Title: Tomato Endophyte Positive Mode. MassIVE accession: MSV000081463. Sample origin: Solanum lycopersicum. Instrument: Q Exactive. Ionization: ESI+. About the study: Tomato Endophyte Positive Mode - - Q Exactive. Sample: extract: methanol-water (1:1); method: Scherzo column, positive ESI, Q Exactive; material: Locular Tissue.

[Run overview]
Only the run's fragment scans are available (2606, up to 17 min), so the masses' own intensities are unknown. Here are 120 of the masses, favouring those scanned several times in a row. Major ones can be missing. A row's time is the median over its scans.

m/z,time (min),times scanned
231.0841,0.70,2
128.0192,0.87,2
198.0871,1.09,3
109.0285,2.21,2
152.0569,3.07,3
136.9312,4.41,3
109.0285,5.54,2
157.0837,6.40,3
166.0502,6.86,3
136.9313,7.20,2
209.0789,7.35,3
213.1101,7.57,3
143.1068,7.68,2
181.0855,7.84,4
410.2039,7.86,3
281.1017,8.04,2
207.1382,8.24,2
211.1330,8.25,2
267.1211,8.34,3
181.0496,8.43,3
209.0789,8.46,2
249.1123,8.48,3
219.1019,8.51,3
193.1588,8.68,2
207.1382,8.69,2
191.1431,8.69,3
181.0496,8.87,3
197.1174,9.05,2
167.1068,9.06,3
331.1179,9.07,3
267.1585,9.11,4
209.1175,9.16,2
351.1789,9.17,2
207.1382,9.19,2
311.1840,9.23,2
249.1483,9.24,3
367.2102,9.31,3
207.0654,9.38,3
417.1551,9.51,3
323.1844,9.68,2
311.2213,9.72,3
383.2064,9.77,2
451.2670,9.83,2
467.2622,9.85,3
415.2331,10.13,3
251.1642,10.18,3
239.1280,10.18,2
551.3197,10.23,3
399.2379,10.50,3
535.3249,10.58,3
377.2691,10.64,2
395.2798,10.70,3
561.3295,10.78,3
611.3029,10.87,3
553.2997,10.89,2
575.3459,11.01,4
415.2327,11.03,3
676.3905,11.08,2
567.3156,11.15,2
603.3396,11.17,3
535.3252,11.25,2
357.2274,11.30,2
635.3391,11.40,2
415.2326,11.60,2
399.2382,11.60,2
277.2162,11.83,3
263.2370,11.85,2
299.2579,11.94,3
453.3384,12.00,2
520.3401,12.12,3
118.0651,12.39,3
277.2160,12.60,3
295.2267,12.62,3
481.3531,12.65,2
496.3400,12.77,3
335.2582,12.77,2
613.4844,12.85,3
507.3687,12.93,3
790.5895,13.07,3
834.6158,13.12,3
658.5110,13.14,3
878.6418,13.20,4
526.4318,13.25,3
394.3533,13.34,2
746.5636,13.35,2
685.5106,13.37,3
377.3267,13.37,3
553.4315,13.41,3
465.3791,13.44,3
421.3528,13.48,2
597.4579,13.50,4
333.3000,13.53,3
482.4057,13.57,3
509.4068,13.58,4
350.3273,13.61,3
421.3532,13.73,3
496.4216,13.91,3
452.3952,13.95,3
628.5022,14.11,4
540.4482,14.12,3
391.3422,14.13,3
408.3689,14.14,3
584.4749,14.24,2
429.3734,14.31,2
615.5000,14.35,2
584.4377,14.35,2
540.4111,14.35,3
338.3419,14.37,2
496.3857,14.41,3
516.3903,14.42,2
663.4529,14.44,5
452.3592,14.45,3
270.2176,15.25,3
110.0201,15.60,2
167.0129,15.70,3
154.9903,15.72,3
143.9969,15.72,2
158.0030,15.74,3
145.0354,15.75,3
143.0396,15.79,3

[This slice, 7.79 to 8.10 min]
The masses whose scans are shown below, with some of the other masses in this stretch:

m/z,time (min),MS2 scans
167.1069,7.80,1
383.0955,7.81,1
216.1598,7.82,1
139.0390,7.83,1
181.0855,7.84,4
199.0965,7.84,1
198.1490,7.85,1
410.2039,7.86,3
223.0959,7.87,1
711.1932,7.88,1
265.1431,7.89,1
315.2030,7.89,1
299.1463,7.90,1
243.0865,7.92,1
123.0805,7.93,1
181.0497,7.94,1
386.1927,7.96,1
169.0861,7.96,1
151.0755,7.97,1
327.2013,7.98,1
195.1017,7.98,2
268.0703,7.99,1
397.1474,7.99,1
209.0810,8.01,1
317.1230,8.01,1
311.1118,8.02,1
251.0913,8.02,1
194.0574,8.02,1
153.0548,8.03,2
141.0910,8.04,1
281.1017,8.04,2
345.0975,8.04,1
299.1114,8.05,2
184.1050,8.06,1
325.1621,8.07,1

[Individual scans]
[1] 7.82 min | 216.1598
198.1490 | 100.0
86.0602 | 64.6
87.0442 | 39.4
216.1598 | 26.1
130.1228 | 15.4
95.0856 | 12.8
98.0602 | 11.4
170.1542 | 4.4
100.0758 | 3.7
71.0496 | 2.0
C11H22NO3+; most likely C11H21NO3 as [M+H]+. No structure assigned. Class: Carboxylic acids and derivatives.
Fragment ions:
  m/z 216.1598 C11H22NO3+ (precursor)
  m/z 198.1490 C11H20NO2+
  m/z 170.1542 C10H20NO+
  m/z 130.1228 C7H16NO+
  m/z 98.0602 C5H8NO+
  m/z 95.0856 C7H11+
  m/z 87.0442 C4H7O2+
  m/z 86.0602 C4H8NO+

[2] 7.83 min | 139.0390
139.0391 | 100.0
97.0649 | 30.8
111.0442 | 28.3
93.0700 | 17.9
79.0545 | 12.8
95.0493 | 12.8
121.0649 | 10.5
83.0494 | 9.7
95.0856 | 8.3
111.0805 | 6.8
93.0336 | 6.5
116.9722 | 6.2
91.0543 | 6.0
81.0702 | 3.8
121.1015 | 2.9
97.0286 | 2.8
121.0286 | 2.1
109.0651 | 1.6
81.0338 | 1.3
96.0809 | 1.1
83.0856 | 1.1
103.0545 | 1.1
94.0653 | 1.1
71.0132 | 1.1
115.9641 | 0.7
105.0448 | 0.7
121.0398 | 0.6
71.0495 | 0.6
Ion formula C7H7O3+; adduct and structure open.

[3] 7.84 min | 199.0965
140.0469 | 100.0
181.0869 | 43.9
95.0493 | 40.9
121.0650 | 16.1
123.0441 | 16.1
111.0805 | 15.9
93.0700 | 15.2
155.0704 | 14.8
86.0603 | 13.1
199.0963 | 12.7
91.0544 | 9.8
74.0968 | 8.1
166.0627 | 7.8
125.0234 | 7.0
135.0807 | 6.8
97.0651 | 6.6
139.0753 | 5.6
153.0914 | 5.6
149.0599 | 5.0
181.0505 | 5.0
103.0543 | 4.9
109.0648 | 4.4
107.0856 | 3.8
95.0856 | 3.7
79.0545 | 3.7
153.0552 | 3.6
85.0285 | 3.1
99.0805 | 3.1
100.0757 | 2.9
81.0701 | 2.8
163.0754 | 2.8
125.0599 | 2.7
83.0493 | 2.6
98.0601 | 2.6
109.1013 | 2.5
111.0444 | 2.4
C10H15O4+; most likely C10H14O4 as [M+H]+. No structure assigned. This scan alone may not settle the call.
Fragment ions:
  m/z 199.0963 C10H15O4+ (precursor)
  m/z 181.0869 C10H13O3+
  m/z 155.0704 C8H11O3+
  m/z 153.0914 C9H13O2+
  m/z 149.0599 C9H9O2+
  m/z 140.0469 C7H8O3+•
  m/z 139.0753 C8H11O2+
  m/z 135.0807 C9H11O+
  m/z 125.0234 C6H5O3+
  m/z 123.0441 C7H7O2+
  m/z 121.0650 C8H9O+
  m/z 111.0805 C7H11O+
  m/z 109.0648 C7H9O+
  m/z 103.0543 C8H7+
  m/z 97.0651 C6H9O+
  m/z 95.0493 C6H7O+
  m/z 93.0700 C7H9+
  m/z 91.0544 C7H7+

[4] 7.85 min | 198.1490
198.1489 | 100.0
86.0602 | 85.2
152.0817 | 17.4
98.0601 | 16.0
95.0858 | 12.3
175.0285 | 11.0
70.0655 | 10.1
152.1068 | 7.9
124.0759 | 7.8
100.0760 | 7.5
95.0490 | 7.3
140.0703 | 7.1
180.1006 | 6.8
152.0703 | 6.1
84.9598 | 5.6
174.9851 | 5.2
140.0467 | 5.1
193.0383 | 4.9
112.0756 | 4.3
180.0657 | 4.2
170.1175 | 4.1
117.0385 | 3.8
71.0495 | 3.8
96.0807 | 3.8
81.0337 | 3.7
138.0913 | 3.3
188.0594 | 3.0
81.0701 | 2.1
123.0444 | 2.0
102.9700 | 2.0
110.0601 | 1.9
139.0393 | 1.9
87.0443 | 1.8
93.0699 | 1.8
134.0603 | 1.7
Comes out with scan 1, and together they fit one molecule, C11H21NO3, as [M+H]+ there and [M+H-H2O]+ here. So this ion is probably C11H20NO2+.
Ranked candidates for C11H21NO3 [M+H-H2O]+:
  11% GABA-C7:0, CCCCCCC(=O)NCCCC(=O)O (in silico)
  89% something else
Fragment ions:
  m/z 198.1489 C11H20NO2+ (precursor)
  m/z 170.1175 C9H16NO2+
  m/z 152.1068 C9H14NO+
  m/z 140.0703 C7H10NO2+
  m/z 124.0759 C7H10NO+
  m/z 112.0756 C6H10NO+
  m/z 100.0760 C5H10NO+
  m/z 98.0601 C5H8NO+
  m/z 96.0807 C6H10N+
  m/z 95.0858 C7H11+
  m/z 95.0490 C6H7O+
  m/z 86.0602 C4H8NO+
  m/z 81.0337 C5H5O+
  m/z 71.0495 C4H7O+
  m/z 70.0655 C4H8N+

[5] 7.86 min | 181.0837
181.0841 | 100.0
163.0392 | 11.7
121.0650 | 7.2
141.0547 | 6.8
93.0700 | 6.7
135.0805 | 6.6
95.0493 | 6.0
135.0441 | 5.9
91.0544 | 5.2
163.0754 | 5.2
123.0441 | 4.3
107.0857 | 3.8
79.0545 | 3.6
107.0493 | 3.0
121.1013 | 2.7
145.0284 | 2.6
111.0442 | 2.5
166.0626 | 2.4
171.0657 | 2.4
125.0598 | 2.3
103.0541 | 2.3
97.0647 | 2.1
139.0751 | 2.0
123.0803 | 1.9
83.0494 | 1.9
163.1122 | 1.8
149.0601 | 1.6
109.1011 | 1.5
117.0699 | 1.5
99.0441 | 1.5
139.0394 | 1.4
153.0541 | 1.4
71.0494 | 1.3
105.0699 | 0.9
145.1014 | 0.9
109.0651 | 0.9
Appears at about the same time as scan 3, and the two masses fit one molecule, C10H14O4, as [M+H]+ there and [M+H-H2O]+ here. Going by this scan only: Best ion formula, uncertain: C8H14NaO3+. This spectrum alone may not be enough to confirm it.

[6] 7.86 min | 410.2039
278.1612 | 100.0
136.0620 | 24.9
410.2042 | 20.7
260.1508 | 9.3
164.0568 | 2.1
Best ion formula, uncertain: C18H28N5O6+. Class: Purine nucleosides.
Fragment ions:
  m/z 410.2042 C18H28N5O6+ (precursor)
  m/z 278.1612 C13H20N5O2+
  m/z 260.1508 C13H18N5O+
  m/z 136.0620 C5H6N5+

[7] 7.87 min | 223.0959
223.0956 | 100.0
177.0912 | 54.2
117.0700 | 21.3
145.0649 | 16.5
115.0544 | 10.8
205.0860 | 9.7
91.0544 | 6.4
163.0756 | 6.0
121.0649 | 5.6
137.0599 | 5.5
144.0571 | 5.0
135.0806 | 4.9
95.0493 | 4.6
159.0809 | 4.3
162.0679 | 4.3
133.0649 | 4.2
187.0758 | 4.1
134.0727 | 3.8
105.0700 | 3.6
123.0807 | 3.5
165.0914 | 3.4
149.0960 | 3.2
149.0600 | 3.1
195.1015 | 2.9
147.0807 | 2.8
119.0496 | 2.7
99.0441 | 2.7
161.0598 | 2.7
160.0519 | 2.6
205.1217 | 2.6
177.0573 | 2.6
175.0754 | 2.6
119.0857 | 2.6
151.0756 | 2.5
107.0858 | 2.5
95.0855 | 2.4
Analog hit: 6-hydroxy-8-methoxy-3-methyl-3,4-dihydroisocoumarin | COc1cc(O)cc2c1C(=O)OC(C)C2 | [M+H]+ | delta +14.0157 | +CH2. Likely C12H14O4, observed as [M+H]+. The formula is firmer than the structure.
Fragment ions:
  m/z 223.0956 C12H15O4+ (precursor)
  m/z 205.0860 C12H13O3+
  m/z 195.1015 C11H15O3+
  m/z 187.0758 C12H11O2+
  m/z 177.0912 C11H13O2+
  m/z 175.0754 C11H11O2+
  m/z 163.0756 C10H11O2+
  m/z 161.0598 C10H9O2+
  m/z 159.0809 C11H11O+
  m/z 151.0756 C9H11O2+
  m/z 149.0960 C10H13O+
  m/z 149.0600 C9H9O2+
  m/z 147.0807 C10H11O+
  m/z 145.0649 C10H9O+
  m/z 137.0599 C8H9O2+
  m/z 135.0806 C9H11O+
  m/z 133.0649 C9H9O+
  m/z 121.0649 C8H9O+
  m/z 119.0857 C9H11+
  m/z 119.0496 C8H7O+
  m/z 117.0700 C9H9+
  m/z 115.0544 C9H7+
  m/z 105.0700 C8H9+
  m/z 95.0493 C6H7O+
  m/z 91.0544 C7H7+

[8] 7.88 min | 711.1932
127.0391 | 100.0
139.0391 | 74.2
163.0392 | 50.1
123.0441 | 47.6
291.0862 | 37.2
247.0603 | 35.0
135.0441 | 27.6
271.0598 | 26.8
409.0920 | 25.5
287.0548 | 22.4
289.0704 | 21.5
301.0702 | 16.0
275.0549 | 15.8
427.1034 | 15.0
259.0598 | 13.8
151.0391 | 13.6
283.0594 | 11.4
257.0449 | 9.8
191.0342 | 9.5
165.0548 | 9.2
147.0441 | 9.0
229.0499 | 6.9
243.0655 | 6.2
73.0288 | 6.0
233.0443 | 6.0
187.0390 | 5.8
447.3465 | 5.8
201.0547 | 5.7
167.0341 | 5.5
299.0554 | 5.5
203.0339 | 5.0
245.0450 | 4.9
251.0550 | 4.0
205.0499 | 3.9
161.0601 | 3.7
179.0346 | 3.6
C35H35O16+; most likely C35H34O16 as [M+H]+. No structure assigned. Class: Flavonoids.
Ranked candidates for C35H34O16 [M+H]+:
  16% Oc1cc(O)c2c(c1)OC(c1ccc(O)c(O)c1)C(OC1OCC(O)C(O)C1O)C2c1c(O)cc(O)c2c1OC(c1ccc(O)c(O)c1)C(O)C2 (in silico)
  6% Oc1cc(O)c2c(c1)OC(c1ccc(O)c(O)c1)C(O)C2c1c(OC2OCC(O)C(O)C2O)cc(O)c2c1OC(c1ccc(O)c(O)c1)C(O)C2
  78% something else
Fragment ions:
  m/z 427.1034 C22H19O9+
  m/z 409.0920 C22H17O8+
  m/z 301.0702 C16H13O6+
  m/z 299.0554 C16H11O6+
  m/z 291.0862 C15H15O6+
  m/z 289.0704 C15H13O6+
  m/z 287.0548 C15H11O6+
  m/z 283.0594 C16H11O5+
  m/z 275.0549 C14H11O6+
  m/z 271.0598 C15H11O5+
  m/z 259.0598 C14H11O5+
  m/z 257.0449 C14H9O5+
  m/z 251.0550 C12H11O6+
  m/z 247.0603 C13H11O5+
  m/z 245.0450 C13H9O5+
  m/z 243.0655 C14H11O4+
  m/z 233.0443 C12H9O5+
  m/z 229.0499 C13H9O4+
  m/z 203.0339 C11H7O4+
  m/z 201.0547 C12H9O3+
  m/z 191.0342 C10H7O4+
  m/z 187.0390 C11H7O3+
  m/z 167.0341 C8H7O4+
  m/z 165.0548 C9H9O3+
  m/z 163.0392 C9H7O3+
  m/z 151.0391 C8H7O3+
  m/z 147.0441 C9H7O2+
  m/z 139.0391 C7H7O3+
  m/z 135.0441 C8H7O2+
  m/z 127.0391 C6H7O3+
  m/z 123.0441 C7H7O2+
  m/z 73.0288 C3H5O2+

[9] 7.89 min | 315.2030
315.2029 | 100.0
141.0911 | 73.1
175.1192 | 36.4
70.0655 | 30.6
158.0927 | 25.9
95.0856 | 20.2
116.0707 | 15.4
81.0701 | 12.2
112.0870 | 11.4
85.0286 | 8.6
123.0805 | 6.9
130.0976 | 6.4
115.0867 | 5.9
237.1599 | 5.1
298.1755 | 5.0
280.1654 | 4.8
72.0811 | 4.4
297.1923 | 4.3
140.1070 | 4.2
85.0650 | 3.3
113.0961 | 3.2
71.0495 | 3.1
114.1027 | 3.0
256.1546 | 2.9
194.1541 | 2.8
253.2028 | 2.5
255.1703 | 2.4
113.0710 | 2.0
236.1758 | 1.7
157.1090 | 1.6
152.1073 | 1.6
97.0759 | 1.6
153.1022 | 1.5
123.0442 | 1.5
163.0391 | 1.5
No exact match. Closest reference: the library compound, CCC=CC(=O)NC(CCCNC(=N)N)C(=O)O ([M+H]+ 257.1608), shifted by +58.0419 (+C3H6O). Likely C14H26N4O4, observed as [M+H]+. The link is tentative.
Fragment ions:
  m/z 315.2029 C14H27N4O4+ (precursor)
  m/z 298.1755 C14H24N3O4+
  m/z 297.1923 C14H25N4O3+
  m/z 256.1546 C13H22NO4+
  m/z 255.1703 C13H23N2O3+
  m/z 237.1599 C13H21N2O2+
  m/z 175.1192 C6H15N4O2+
  m/z 158.0927 C6H12N3O2+
  m/z 157.1090 C6H13N4O+
  m/z 152.1073 C9H14NO+
  m/z 141.0911 C8H13O2+
  m/z 140.1070 C8H14NO+
  m/z 130.0976 C5H12N3O+
  m/z 116.0707 C5H10NO2+
  m/z 115.0867 C5H11N2O+
  m/z 114.1027 C5H12N3+
  m/z 113.0961 C7H13O+
  m/z 113.0710 C5H9N2O+
  m/z 112.0870 C5H10N3+
  m/z 97.0759 C5H9N2+
  m/z 72.0811 C4H10N+
  m/z 71.0495 C4H7O+
  m/z 70.0655 C4H8N+

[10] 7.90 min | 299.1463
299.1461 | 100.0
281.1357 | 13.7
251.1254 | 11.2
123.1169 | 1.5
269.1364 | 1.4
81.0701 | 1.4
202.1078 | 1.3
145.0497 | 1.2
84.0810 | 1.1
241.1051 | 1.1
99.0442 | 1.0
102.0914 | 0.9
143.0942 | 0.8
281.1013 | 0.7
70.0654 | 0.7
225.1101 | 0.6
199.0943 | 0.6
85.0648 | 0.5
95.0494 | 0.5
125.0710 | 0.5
C13H24NaO6+; most likely C13H24O6 as [M+Na]+. No structure assigned.
Fragment ions:
  m/z 299.1461 C13H24NaO6+ (precursor)
  m/z 281.1357 C13H22NaO5+
  m/z 269.1364 C12H22NaO5+
  m/z 251.1254 C12H20NaO4+
  m/z 241.1051 C10H18NaO5+
  m/z 225.1101 C10H18NaO4+
  m/z 199.0943 C8H16NaO4+
  m/z 145.0497 C6H9O4+
  m/z 123.1169 C9H15+
  m/z 99.0442 C5H7O2+
  m/z 81.0701 C6H9+

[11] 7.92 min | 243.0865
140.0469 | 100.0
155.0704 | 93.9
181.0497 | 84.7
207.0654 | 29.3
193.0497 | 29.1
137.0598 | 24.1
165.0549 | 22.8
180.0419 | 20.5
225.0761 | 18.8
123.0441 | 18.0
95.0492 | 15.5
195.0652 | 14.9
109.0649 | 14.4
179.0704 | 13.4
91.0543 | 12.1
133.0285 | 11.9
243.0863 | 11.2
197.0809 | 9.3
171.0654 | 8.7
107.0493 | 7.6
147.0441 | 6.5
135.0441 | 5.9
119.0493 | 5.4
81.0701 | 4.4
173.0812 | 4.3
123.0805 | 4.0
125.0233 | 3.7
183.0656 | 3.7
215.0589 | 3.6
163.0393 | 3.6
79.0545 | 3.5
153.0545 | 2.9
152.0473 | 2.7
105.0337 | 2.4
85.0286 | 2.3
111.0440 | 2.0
C11H15O6+; most likely C11H14O6 as [M+H]+. No structure assigned. Class: Organooxygen compounds.
Ranked candidates for C11H14O6 [M+H]+:
  48% 2,3-dihydroxy-1-(4-hydroxy-3,5-dimethoxyphenyl)propan-1-one, COc1cc(C(=O)C(O)CO)cc(OC)c1O
  4% methyl 2-hydroxy-2-(4-hydroxy-3,5-dimethoxyphenyl)acetate, COC(=O)C(O)c1cc(OC)c(O)c(OC)c1
  48% something else
Fragment ions:
  m/z 243.0863 C11H15O6+ (precursor)
  m/z 225.0761 C11H13O5+
  m/z 207.0654 C11H11O4+
  m/z 197.0809 C10H13O4+
  m/z 195.0652 C10H11O4+
  m/z 193.0497 C10H9O4+
  m/z 181.0497 C9H9O4+
  m/z 180.0419 C9H8O4+•
  m/z 179.0704 C10H11O3+
  m/z 173.0812 C8H13O4+
  m/z 171.0654 C8H11O4+
  m/z 165.0549 C9H9O3+
  m/z 155.0704 C8H11O3+
  m/z 147.0441 C9H7O2+
  m/z 140.0469 C7H8O3+•
  m/z 137.0598 C8H9O2+
  m/z 135.0441 C8H7O2+
  m/z 133.0285 C8H5O2+
  m/z 123.0805 C8H11O+
  m/z 123.0441 C7H7O2+
  m/z 119.0493 C8H7O+
  m/z 109.0649 C7H9O+
  m/z 107.0493 C7H7O+
  m/z 95.0492 C6H7O+
  m/z 91.0543 C7H7+
  m/z 81.0701 C6H9+

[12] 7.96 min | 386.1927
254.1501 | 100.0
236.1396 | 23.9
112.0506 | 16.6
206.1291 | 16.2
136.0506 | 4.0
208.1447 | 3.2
Tentatively CCCCC(CC)C(=O)ONc1ccn(C2OC(CO)C(O)C2O)c(=O)n1 or a related isomer (C17H27N3O7, [M+H]+). Class: Pyrimidine nucleosides.
Fragment ions:
  m/z 254.1501 C12H20N3O3+
  m/z 236.1396 C12H18N3O2+
  m/z 206.1291 C11H16N3O+
  m/z 112.0506 C4H6N3O+

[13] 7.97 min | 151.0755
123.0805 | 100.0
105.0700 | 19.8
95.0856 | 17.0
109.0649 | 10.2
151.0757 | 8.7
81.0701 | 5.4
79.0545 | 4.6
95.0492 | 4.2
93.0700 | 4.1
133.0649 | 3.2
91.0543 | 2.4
Ion formula C9H11O2+; adduct and structure open. Possibly formed in the source.
Fragment ions:
  m/z 151.0757 C9H11O2+ (precursor)
  m/z 123.0805 C8H11O+
  m/z 109.0649 C7H9O+
  m/z 105.0700 C8H9+
  m/z 95.0856 C7H11+
  m/z 95.0492 C6H7O+
  m/z 93.0700 C7H9+
  m/z 81.0701 C6H9+
  m/z 79.0545 C6H7+

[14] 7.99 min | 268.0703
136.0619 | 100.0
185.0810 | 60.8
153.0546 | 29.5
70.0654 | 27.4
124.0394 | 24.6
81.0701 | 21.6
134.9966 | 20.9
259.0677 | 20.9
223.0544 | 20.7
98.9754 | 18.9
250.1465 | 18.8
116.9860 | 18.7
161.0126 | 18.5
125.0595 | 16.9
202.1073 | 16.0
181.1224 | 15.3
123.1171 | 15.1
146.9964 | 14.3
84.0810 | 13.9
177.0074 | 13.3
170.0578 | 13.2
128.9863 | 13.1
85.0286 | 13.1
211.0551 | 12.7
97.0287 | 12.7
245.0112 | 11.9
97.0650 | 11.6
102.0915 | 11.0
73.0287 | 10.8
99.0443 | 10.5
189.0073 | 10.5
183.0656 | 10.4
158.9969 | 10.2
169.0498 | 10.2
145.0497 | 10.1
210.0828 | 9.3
Mass differences fit C3H9NO2 to 177.0074. Fragments with one fitting formula: 145.0497 C6H9O4+, 136.0619 C5H6N5+, 124.0394 C6H6NO2+, 102.0915 C5H12NO+, 99.0443 C5H7O2+, 97.0650 C6H9O+, 97.0287 C5H5O2+, 85.0286 C4H5O2+, 84.0810 C5H10N+, 81.0701 C6H9+, 73.0287 C3H5O2+, 70.0654 C4H8N+. Possible markers: 136.0619 (protonated adenine), 70.0654 (proline immonium). No formula scored well. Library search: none.

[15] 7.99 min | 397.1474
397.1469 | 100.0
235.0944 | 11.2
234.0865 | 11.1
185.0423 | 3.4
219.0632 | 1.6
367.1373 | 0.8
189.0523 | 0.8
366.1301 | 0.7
Tentatively Dihydrosyringin, COc1cc(CCCO)cc(OC)c1OC1OC(CO)C(O)C(O)C1O or a related isomer (C17H26O9, [M+Na]+). Class: Organooxygen compounds.
Fragment ions:
  m/z 397.1469 C17H26NaO9+ (precursor)
  m/z 367.1373 C16H24NaO8+
  m/z 235.0944 C11H16NaO4+
  m/z 234.0865 C11H15NaO4+•
  m/z 219.0632 C10H12NaO4+
  m/z 189.0523 C9H10NaO3+
  m/z 185.0423 C6H10NaO5+

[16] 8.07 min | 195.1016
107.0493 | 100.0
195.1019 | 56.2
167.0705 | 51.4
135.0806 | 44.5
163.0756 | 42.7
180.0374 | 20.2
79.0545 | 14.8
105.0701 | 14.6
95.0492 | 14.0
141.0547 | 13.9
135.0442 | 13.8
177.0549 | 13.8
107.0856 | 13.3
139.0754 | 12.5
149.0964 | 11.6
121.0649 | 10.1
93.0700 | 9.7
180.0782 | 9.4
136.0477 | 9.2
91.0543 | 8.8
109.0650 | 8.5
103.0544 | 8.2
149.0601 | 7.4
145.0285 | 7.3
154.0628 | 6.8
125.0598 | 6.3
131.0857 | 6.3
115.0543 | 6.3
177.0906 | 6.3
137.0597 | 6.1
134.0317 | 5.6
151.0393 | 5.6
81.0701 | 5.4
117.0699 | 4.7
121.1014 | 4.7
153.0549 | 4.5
Ion formula C11H15O3+; adduct and structure open.
Fragment ions:
  m/z 195.1019 C11H15O3+ (precursor)
  m/z 177.0906 C11H13O2+
  m/z 167.0705 C9H11O3+
  m/z 163.0756 C10H11O2+
  m/z 153.0549 C8H9O3+
  m/z 151.0393 C8H7O3+
  m/z 149.0964 C10H13O+
  m/z 149.0601 C9H9O2+
  m/z 141.0547 C7H9O3+
  m/z 139.0754 C8H11O2+
  m/z 137.0597 C8H9O2+
  m/z 135.0806 C9H11O+
  m/z 135.0442 C8H7O2+
  m/z 131.0857 C10H11+
  m/z 125.0598 C7H9O2+
  m/z 121.1014 C9H13+
  m/z 121.0649 C8H9O+
  m/z 117.0699 C9H9+
  m/z 115.0543 C9H7+
  m/z 109.0650 C7H9O+
  m/z 107.0856 C8H11+
  m/z 107.0493 C7H7O+
  m/z 105.0701 C8H9+
  m/z 103.0544 C8H7+
  m/z 95.0492 C6H7O+
  m/z 93.0700 C7H9+
  m/z 91.0543 C7H7+
  m/z 81.0701 C6H9+
  m/z 79.0545 C6H7+

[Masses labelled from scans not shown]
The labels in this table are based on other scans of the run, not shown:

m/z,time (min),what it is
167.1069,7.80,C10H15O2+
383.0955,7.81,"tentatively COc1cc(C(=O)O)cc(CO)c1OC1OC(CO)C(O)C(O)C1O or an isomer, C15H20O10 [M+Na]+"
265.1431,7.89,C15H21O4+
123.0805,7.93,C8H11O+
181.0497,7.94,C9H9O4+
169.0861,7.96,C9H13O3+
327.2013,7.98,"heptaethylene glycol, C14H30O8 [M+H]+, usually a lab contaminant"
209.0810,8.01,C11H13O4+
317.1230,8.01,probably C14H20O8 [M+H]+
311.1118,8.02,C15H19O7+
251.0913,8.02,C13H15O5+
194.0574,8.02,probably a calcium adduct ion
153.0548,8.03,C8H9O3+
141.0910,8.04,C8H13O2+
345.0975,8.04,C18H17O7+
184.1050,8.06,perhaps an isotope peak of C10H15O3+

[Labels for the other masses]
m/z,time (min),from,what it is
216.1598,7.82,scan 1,probably C11H21NO3 [M+H]+
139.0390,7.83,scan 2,probably C7H7O3+
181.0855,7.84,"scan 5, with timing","tentatively C8H14NaO3+, though it may just be [M+H-H2O]+ of the molecule that gives 199.0965 (C10H14O4)"
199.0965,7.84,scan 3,probably C10H14O4 [M+H]+
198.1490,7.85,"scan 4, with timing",probably [M+H-H2O]+ of the molecule that gives 216.1598 (C11H21NO3)
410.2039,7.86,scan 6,tentatively C18H28N5O6+
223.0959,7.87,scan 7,probably C12H14O4 [M+H]+
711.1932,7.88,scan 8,probably C35H34O16 [M+H]+
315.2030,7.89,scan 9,probably C14H26N4O4 [M+H]+
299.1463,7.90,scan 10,probably C13H24O6 [M+Na]+
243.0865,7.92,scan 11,probably C11H14O6 [M+H]+
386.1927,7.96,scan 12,"tentatively CCCCC(CC)C(=O)ONc1ccn(C2OC(CO)C(O)C2O)c(=O)n1 or an isomer, C17H27N3O7 [M+H]+"
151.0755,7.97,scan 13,C9H11O2+
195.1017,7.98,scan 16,C11H15O3+
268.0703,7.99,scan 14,unassigned
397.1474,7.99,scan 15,"tentatively Dihydrosyringin or an isomer, C17H26O9 [M+Na]+"
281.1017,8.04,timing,probably [M+H-2H2O]+ of the molecule that gives 317.1230 (C14H20O8)
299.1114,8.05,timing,probably [M+H-H2O]+ of the molecule that gives 317.1230 (C14H20O8)
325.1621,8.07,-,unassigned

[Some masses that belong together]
- At 7.82 min, 2 masses probably come from one molecule, C11H21NO3: 216.1598 [M+H]+ and 198.1490 [M+H-H2O]+.
- At 8.01 min, 3 masses probably come from one molecule, C14H20O8: 317.1230 [M+H]+, 299.1114 [M+H-H2O]+ and 281.1017 [M+H-2H2O]+.